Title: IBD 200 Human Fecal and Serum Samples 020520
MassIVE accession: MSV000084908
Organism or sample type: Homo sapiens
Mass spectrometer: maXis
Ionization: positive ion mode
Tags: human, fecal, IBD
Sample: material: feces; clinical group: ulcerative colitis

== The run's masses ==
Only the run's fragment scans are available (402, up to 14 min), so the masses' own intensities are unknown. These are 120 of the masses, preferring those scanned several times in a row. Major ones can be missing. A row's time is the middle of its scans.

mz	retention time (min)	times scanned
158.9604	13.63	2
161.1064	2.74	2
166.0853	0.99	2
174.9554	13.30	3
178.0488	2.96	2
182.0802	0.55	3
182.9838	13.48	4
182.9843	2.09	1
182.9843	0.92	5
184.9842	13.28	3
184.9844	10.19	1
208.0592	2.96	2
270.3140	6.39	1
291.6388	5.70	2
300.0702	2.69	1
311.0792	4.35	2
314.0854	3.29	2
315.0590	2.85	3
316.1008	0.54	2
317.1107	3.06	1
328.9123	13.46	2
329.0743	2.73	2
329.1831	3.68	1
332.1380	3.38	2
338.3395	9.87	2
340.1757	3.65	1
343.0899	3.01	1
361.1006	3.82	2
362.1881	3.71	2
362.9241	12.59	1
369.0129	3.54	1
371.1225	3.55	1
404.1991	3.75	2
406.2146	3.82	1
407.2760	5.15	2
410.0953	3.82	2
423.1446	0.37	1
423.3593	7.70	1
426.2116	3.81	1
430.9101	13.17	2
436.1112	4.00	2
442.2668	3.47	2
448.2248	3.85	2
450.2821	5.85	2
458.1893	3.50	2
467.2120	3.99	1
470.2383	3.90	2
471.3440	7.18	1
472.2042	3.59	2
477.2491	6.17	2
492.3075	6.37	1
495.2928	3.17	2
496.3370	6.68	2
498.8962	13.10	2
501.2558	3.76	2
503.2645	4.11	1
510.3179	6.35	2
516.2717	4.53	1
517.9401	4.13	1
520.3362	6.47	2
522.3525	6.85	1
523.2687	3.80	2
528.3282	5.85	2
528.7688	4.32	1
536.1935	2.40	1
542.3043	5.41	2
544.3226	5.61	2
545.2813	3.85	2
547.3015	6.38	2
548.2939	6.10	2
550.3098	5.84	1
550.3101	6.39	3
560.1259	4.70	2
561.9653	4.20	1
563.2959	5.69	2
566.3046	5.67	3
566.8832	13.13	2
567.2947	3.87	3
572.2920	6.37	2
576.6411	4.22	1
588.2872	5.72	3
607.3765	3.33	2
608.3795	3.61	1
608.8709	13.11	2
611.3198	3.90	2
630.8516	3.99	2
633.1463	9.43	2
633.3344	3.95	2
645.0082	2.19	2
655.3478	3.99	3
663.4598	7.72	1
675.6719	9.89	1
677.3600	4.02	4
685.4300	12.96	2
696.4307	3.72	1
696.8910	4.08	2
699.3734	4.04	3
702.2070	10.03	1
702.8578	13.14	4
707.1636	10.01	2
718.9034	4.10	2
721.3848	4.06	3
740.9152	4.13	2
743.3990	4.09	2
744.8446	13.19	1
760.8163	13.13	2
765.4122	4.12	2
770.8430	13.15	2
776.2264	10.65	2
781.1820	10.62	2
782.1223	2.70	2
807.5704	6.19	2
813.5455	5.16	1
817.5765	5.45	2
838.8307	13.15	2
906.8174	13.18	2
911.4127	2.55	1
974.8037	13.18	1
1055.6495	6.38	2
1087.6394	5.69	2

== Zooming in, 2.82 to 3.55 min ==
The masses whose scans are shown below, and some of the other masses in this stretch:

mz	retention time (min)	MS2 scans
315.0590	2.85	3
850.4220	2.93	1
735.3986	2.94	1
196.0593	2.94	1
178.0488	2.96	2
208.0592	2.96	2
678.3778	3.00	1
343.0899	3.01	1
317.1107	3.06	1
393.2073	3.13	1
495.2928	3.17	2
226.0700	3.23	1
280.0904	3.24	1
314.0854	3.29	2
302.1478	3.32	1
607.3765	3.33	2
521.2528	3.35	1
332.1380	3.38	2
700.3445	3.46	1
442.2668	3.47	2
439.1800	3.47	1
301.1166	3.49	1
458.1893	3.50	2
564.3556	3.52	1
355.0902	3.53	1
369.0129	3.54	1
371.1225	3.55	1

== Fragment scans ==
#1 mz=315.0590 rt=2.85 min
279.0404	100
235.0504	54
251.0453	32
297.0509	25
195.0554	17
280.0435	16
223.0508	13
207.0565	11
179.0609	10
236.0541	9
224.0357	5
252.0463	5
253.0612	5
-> C15H11N2O6+; most likely C15H10N2O6 as [M+H]+. No structure assigned.
Peaks: 179.0609 C12H7N2+; 195.0554 C12H7N2O+; 207.0565 C13H7N2O+; 223.0508 C13H7N2O2+ (loss of C2H4O4); 253.0612 C14H9N2O3+ (loss of CH2O3); 297.0509 C15H9N2O5+ (loss of H2O)

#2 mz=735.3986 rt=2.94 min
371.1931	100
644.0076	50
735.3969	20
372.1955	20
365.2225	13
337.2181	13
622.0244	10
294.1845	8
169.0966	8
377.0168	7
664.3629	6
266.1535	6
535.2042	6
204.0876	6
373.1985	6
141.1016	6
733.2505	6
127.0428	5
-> C34H55N8O10+; most likely C34H54N8O10 as [M+H]+. No structure assigned. Likely class: Polypeptides. This scan alone may not settle the call.
Peaks: 204.0876 C8H14NO5+; 337.2181 C23H29O2+; 535.2042 C24H31N4O10+
Candidates for C34H54N8O10 [M+H]+, with the chance of each: CC(N)C(=O)N1CCCC1C(=O)N1CCCC1C(=O)NC(C(=O)N1CCCC1C(=O)N1CCCC1C(=O)NC(C)C(=O)NC(CO)C(=O)O)C(C)C (in silico) 0.10; something else 0.90

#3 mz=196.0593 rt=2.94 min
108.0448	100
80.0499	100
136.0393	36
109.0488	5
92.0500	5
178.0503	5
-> [M+H]+ of C9H9NO4, probably N-Acetyl Mesalazine, CC(=O)Nc1ccc(O)c(C(=O)O)c1. Likely class: Benzene and substituted derivatives.
Peaks: 80.0499 C5H6N+; 92.0500 C6H6N+; 108.0448 C6H6NO+ (loss of C3H4O3); 136.0393 C7H6NO2+ (loss of C2H4O2); 178.0503 C9H8NO3+ (loss of H2O)
Candidates for C9H9NO4 [M+H]+, with the chance of each: N-Acetyl Mesalazine, CC(=O)Nc1ccc(O)c(C(=O)O)c1 0.83; something else 0.17

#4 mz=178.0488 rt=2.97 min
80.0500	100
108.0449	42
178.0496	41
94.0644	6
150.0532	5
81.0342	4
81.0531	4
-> Elutes with scan 3, and together they fit one molecule, C9H9NO4, as [M+H]+ there and [M+H-H2O]+ here. The ion is then C9H8NO3+.
Peaks: 80.0500 C5H6N+ (loss of C4H2O3); 81.0342 C5H5O+ (loss of C4H3NO2); 108.0449 C6H6NO+ (loss of C3H2O2); 178.0496 precursor

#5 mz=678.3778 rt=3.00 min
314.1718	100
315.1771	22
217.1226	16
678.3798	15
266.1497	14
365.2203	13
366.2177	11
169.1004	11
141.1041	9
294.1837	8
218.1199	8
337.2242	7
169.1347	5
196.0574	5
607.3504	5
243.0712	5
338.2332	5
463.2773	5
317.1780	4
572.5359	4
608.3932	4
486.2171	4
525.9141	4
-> C32H52N7O9+; most likely C32H51N7O9 as [M+H]+. No structure assigned. Likely class: Polypeptides.
Peaks: 169.1347 C9H17N2O+; 196.0574 C4H10N3O6+; 217.1226 C14H17O2+; 243.0712 C7H15O9+; 314.1718 C14H24N3O5+; 338.2332 C19H32NO4+; 463.2773 C20H39N4O8+; 678.3798 precursor
Candidates for C32H51N7O9 [M+H]+, with the chance of each: CC(N)C(=O)N1CCCC1C(=O)N1CCCC1C(=O)NC(C(=O)N1CCCC1C(=O)N1CCCC1C(=O)NC(C(=O)O)C(C)O)C(C)C (in silico) 0.20; something else 0.80

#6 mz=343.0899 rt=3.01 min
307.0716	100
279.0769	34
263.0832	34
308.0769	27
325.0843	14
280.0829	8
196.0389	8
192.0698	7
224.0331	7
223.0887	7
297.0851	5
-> C17H15N2O6+; most likely C17H14N2O6 as [M+H]+. No structure assigned.
Peaks: 263.0832 C16H11N2O2+ (loss of CH4O4); 279.0769 C16H11N2O3+ (loss of CH2O2 + H2O); 307.0716 C17H11N2O4+ (loss of 2 H2O); 325.0843 C17H13N2O5+ (loss of H2O)

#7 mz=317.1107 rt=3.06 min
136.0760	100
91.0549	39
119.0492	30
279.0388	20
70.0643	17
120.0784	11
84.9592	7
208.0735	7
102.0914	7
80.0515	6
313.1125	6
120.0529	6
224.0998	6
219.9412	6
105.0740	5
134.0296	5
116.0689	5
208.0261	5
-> Formula candidates: C16H17N2O5+, score 0.64. The first would be C16H16N2O5 as [M+H]+. Under C16H17N2O5+: assigned ions: 136.0760 C8H10NO+, 119.0492 C8H7O+, 91.0549 C7H7+.

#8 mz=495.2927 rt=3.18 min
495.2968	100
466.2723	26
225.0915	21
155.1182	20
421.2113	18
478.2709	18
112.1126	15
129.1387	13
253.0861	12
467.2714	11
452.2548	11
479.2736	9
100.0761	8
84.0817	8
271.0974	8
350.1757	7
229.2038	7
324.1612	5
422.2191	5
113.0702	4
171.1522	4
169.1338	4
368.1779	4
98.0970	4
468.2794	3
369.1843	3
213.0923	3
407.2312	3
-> C28H39N4O4+; most likely C28H38N4O4 as [M+H]+. No structure assigned. Likely class: Macrolactams.
Peaks: 84.0817 C5H10N+; 98.0970 C6H12N+; 100.0761 C5H10NO+; 112.1126 C7H14N+; 129.1387 C7H17N2+; 155.1182 C8H15N2O+; 169.1338 C9H17N2O+; 213.0923 C14H13O2+; 225.0915 C15H13O2+; 229.2038 C11H25N4O+; 253.0861 C16H13O3+; 271.0974 C16H15O4+; 324.1612 C20H22NO3+; 350.1757 C22H24NO3+; 368.1779 C26H24O2+•; 452.2548 C26H34N3O4+ (loss of C2H5N); 466.2723 C27H36N3O4+ (loss of CH3N); 478.2709 C28H36N3O4+ (loss of NH3); 495.2968 precursor
Candidates for C28H38N4O4 [M+H]+, with the chance of each: O=C1CC2NCCCNCCCCN(CCCN1)C(=O)CCc1ccc(O)c(c1)Oc1ccc2cc1 (in silico) 0.17; something else 0.83

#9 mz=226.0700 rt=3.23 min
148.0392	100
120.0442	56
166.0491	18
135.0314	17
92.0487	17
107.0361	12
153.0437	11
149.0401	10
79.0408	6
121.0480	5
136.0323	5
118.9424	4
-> Formula candidates: C10H12NO5+, score 0.86. The first would be C10H11NO5 as [M+H]+. Under C10H12NO5+: assigned ions: 148.0392 C8H6NO2+, 120.0442 C7H6NO+.

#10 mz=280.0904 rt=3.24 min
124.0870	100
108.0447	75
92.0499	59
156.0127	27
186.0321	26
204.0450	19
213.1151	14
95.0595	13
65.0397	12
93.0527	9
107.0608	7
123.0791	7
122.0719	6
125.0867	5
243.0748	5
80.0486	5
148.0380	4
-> Formula candidates: C12H14N3O5+, score 0.25; C8H20NNaO6P+, score 0.12. Small ions: 124.0870 C6H10N3+, 107.0608 C6H7N2+, 92.0499 C6H6N+.

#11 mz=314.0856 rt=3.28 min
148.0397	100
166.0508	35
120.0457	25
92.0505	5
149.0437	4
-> C13H16NO8+; most likely C13H15NO8 as [M+H]+. No structure assigned.
Peaks: 92.0505 C6H6N+; 120.0457 C7H6NO+; 148.0397 C8H6NO2+; 166.0508 C8H8NO3+

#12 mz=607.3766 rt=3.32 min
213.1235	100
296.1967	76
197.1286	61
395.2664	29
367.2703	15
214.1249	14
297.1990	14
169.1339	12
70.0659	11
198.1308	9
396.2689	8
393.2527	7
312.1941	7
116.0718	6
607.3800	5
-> [M+H]+ of C30H50N6O7; a weak lead is CC(C)C(NC(=O)C1CCCN1)C(=O)NC(C(=O)NC(C(=O)N1CCCC1C(=O)N1CCCC1C(=O)O)C(C)C)C(C)C or something close to it. Likely class: Polypeptides.
Peaks: 70.0659 C4H8N+; 116.0718 C5H10NO2+; 169.1339 C9H17N2O+; 197.1286 C10H17N2O2+; 213.1235 C10H17N2O3+; 312.1941 C15H26N3O4+; 395.2664 C20H35N4O4+; 607.3800 precursor

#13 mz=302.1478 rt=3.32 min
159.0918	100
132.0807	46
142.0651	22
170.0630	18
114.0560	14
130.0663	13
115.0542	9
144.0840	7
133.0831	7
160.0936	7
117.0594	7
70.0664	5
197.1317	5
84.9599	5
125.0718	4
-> Likely trp-pro, NC(Cc1c[nH]c2ccccc12)C(=O)N1CCCC1C(=O)O or a close isomer (C16H19N3O3, [M+H]+). Likely class: Carboxylic acids and derivatives.
Peaks: 70.0664 C4H8N+; 114.0560 C5H8NO2+; 115.0542 C9H7+; 125.0718 C6H9N2O+; 130.0663 C9H8N+; 132.0807 C9H10N+; 142.0651 C10H8N+; 159.0918 C10H11N2+

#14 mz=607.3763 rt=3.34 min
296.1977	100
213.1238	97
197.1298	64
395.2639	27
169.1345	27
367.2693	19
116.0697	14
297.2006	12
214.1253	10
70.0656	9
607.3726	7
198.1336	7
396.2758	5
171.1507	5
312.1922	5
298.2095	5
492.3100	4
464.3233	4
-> [M+H]+ of C30H50N6O7; a weak lead is CC(C)C(NC(=O)C1CCCN1)C(=O)NC(C(=O)NC(C(=O)N1CCCC1C(=O)N1CCCC1C(=O)O)C(C)C)C(C)C or something close to it. Likely class: Polypeptides.
Peaks: 70.0656 C4H8N+; 169.1345 C9H17N2O+; 171.1507 C9H19N2O+; 197.1298 C10H17N2O2+; 213.1238 C10H17N2O3+; 296.1977 C15H26N3O3+; 298.2095 C10H28N5O5+; 312.1922 C15H26N3O4+; 395.2639 C15H35N6O6+; 464.3233 C24H42N5O4+; 492.3100 C26H42N3O6+

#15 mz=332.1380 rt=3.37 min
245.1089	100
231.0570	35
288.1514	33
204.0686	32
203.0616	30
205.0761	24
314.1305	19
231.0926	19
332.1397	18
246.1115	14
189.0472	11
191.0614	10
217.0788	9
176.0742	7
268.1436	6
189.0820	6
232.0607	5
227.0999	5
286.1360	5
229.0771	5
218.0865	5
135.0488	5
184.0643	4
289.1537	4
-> C17H19FN3O3+; most likely C17H18FN3O3 as [M+H]+. No structure assigned. Likely class: Quinolines and derivatives.
Peaks: 189.0472 C10H6FN2O+; 191.0614 C10H8FN2O+; 204.0686 C14H8N2+•; 205.0761 C14H9N2+; 217.0788 C12H10FN2O+; 227.0999 C14H12FN2+; 231.0570 C12H8FN2O2+; 286.1360 C16H17FN3O+ (loss of CH2O2); 288.1514 C16H19FN3O+ (loss of CO2); 314.1305 C17H17FN3O2+ (loss of H2O); 332.1397 precursor

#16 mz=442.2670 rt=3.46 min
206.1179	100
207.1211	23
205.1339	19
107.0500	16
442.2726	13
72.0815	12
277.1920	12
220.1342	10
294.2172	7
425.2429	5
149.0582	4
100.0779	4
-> C25H36N3O4+; most likely C25H35N3O4 as [M+H]+. No structure assigned. Likely class: Phenols.
Peaks: 72.0815 C4H10N+; 107.0500 C7H7O+; 205.1339 C12H17N2O+; 206.1179 C12H16NO2+; 220.1342 C13H18NO2+; 277.1920 C16H25N2O2+; 442.2726 precursor
Candidates for C25H35N3O4 [M+H]+, with the chance of each: NCCCCN(CCCNC(=O)CCc1ccc(O)cc1)C(=O)CCc1ccc(O)cc1 (in silico) 0.11; O=C(CCc1ccc(O)cc1)NCCCCNCCCNC(=O)CCc1ccc(O)cc1 (in silico) 0.05; something else 0.84

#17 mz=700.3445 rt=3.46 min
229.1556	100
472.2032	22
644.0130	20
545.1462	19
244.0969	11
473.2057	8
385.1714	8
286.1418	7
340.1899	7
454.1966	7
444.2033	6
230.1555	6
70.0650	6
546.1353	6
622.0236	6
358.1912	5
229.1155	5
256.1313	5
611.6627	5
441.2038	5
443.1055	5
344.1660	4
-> Ion formula probably C30H50N7O12+.
Peaks: 70.0650 C4H8N+; 229.1155 C5H17N4O6+; 229.1556 C11H21N2O3+; 230.1555 C15H20NO+; 244.0969 C14H14NO3+; 340.1899 C17H22N7O+; 443.1055 C16H19N4O11+; 444.2033 C24H30NO7+

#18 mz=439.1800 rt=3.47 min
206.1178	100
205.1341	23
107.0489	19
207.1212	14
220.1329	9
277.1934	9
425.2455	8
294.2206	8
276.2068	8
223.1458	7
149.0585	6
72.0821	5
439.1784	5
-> Ion formula probably C22H28N2NaO6+. Another ion of the same compound would help confirm this.
Peaks: 107.0489 C7H7O+; 149.0585 C7H10NaO2+; 205.1341 C12H17N2O+; 206.1178 C12H16NO2+

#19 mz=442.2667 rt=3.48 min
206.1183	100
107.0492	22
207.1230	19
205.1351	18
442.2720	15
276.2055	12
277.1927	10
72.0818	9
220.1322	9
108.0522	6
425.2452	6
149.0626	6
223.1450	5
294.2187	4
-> C25H36N3O4+; most likely C25H35N3O4 as [M+H]+. No structure assigned. Likely class: Phenols.
Peaks: 72.0818 C4H10N+; 107.0492 C7H7O+; 205.1351 C12H17N2O+; 206.1183 C12H16NO2+; 223.1450 C12H19N2O2+; 277.1927 C16H25N2O2+; 294.2187 C16H28N3O2+; 425.2452 C25H33N2O4+ (loss of NH3); 442.2720 precursor
Candidates for C25H35N3O4 [M+H]+, with the chance of each: NCCCCN(CCCNC(=O)CCc1ccc(O)cc1)C(=O)CCc1ccc(O)cc1 (in silico) 0.11; O=C(CCc1ccc(O)cc1)NCCCCNCCCNC(=O)CCc1ccc(O)cc1 (in silico) 0.05; something else 0.84

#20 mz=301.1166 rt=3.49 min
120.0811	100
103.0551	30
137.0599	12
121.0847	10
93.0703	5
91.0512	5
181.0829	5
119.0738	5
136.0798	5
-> Ion formula probably C16H17N2O4+.
Peaks: 91.0512 C2H7N2O2+; 93.0703 C7H9+; 103.0551 C8H7+; 120.0811 C8H10N+; 137.0599 C8H9O2+
Candidates for C16H16N2O4 [M+H]+, with the chance of each: NC(Cc1ccccc1)C(=O)Nc1ccc(O)c(C(=O)O)c1 (in silico) 0.15; something else 0.85

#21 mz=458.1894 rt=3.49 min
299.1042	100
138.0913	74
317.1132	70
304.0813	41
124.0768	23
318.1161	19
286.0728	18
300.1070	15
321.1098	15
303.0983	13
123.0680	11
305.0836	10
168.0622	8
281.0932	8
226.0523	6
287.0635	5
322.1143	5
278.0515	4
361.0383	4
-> Ion formula probably C23H28N3O7+.
Peaks: 123.0680 C7H9NO+•; 124.0768 C7H10NO+; 138.0913 C8H12NO+; 168.0622 C3H10N3O5+; 281.0932 C16H13N2O3+; 286.0728 C15H12NO5+; 299.1042 C16H15N2O4+; 303.0983 C15H15N2O5+; 304.0813 C15H14NO6+; 317.1132 C16H17N2O5+; 321.1098 C15H17N2O6+

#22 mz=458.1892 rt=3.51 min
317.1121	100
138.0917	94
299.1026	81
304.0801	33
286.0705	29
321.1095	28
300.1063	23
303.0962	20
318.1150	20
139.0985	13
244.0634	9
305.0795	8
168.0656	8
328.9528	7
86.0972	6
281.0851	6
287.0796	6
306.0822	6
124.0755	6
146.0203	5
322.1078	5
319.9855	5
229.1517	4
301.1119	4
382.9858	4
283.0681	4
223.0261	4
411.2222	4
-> Ion formula probably C23H28N3O7+.

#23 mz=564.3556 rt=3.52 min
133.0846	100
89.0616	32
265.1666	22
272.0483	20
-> Ion formula C24H54NO13+; adduct and structure open.

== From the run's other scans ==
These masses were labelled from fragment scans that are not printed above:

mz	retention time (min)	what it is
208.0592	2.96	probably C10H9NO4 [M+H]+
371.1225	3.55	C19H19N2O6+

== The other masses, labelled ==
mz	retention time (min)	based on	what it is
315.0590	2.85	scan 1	probably C15H10N2O6 [M+H]+
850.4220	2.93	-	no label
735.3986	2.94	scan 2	probably C34H54N8O10 [M+H]+
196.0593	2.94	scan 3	likely N-Acetyl Mesalazine, C9H9NO4 [M+H]+
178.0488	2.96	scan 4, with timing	probably [M+H-H2O]+ of the molecule that gives 196.0593 (likely N-Acetyl Mesalazine)
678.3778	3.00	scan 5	probably C32H51N7O9 [M+H]+
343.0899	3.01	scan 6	probably C17H14N2O6 [M+H]+
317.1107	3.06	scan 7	no label
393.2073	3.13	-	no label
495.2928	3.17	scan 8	probably C28H38N4O4 [M+H]+
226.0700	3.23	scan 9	no label
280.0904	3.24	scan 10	no label
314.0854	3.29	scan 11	probably C13H15NO8 [M+H]+
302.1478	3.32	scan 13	likely trp-pro or an isomer, C16H19N3O3 [M+H]+
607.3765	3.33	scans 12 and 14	tentatively CC(C)C(NC(=O)C1CCCN1)C(=O)NC(C(=O)NC(C(=O)N1CCCC1C(=O)N1CCCC1C(=O)O)C(C)C)C(C)C or an isomer, C30H50N6O7 [M+H]+
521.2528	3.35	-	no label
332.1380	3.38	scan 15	probably C17H18FN3O3 [M+H]+
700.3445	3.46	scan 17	tentatively C30H50N7O12+
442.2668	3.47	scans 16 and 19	probably C25H35N3O4 [M+H]+
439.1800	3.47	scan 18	tentatively C22H28N2NaO6+
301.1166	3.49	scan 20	tentatively C16H17N2O4+
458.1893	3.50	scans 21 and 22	tentatively C23H28N3O7+
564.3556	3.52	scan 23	probably C24H54NO13+
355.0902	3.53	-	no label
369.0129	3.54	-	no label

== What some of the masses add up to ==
- At 2.94 min, 2 masses probably come from one molecule, likely N-Acetyl Mesalazine (C9H9NO4): 196.0593 [M+H]+ and 178.0488 [M+H-H2O]+.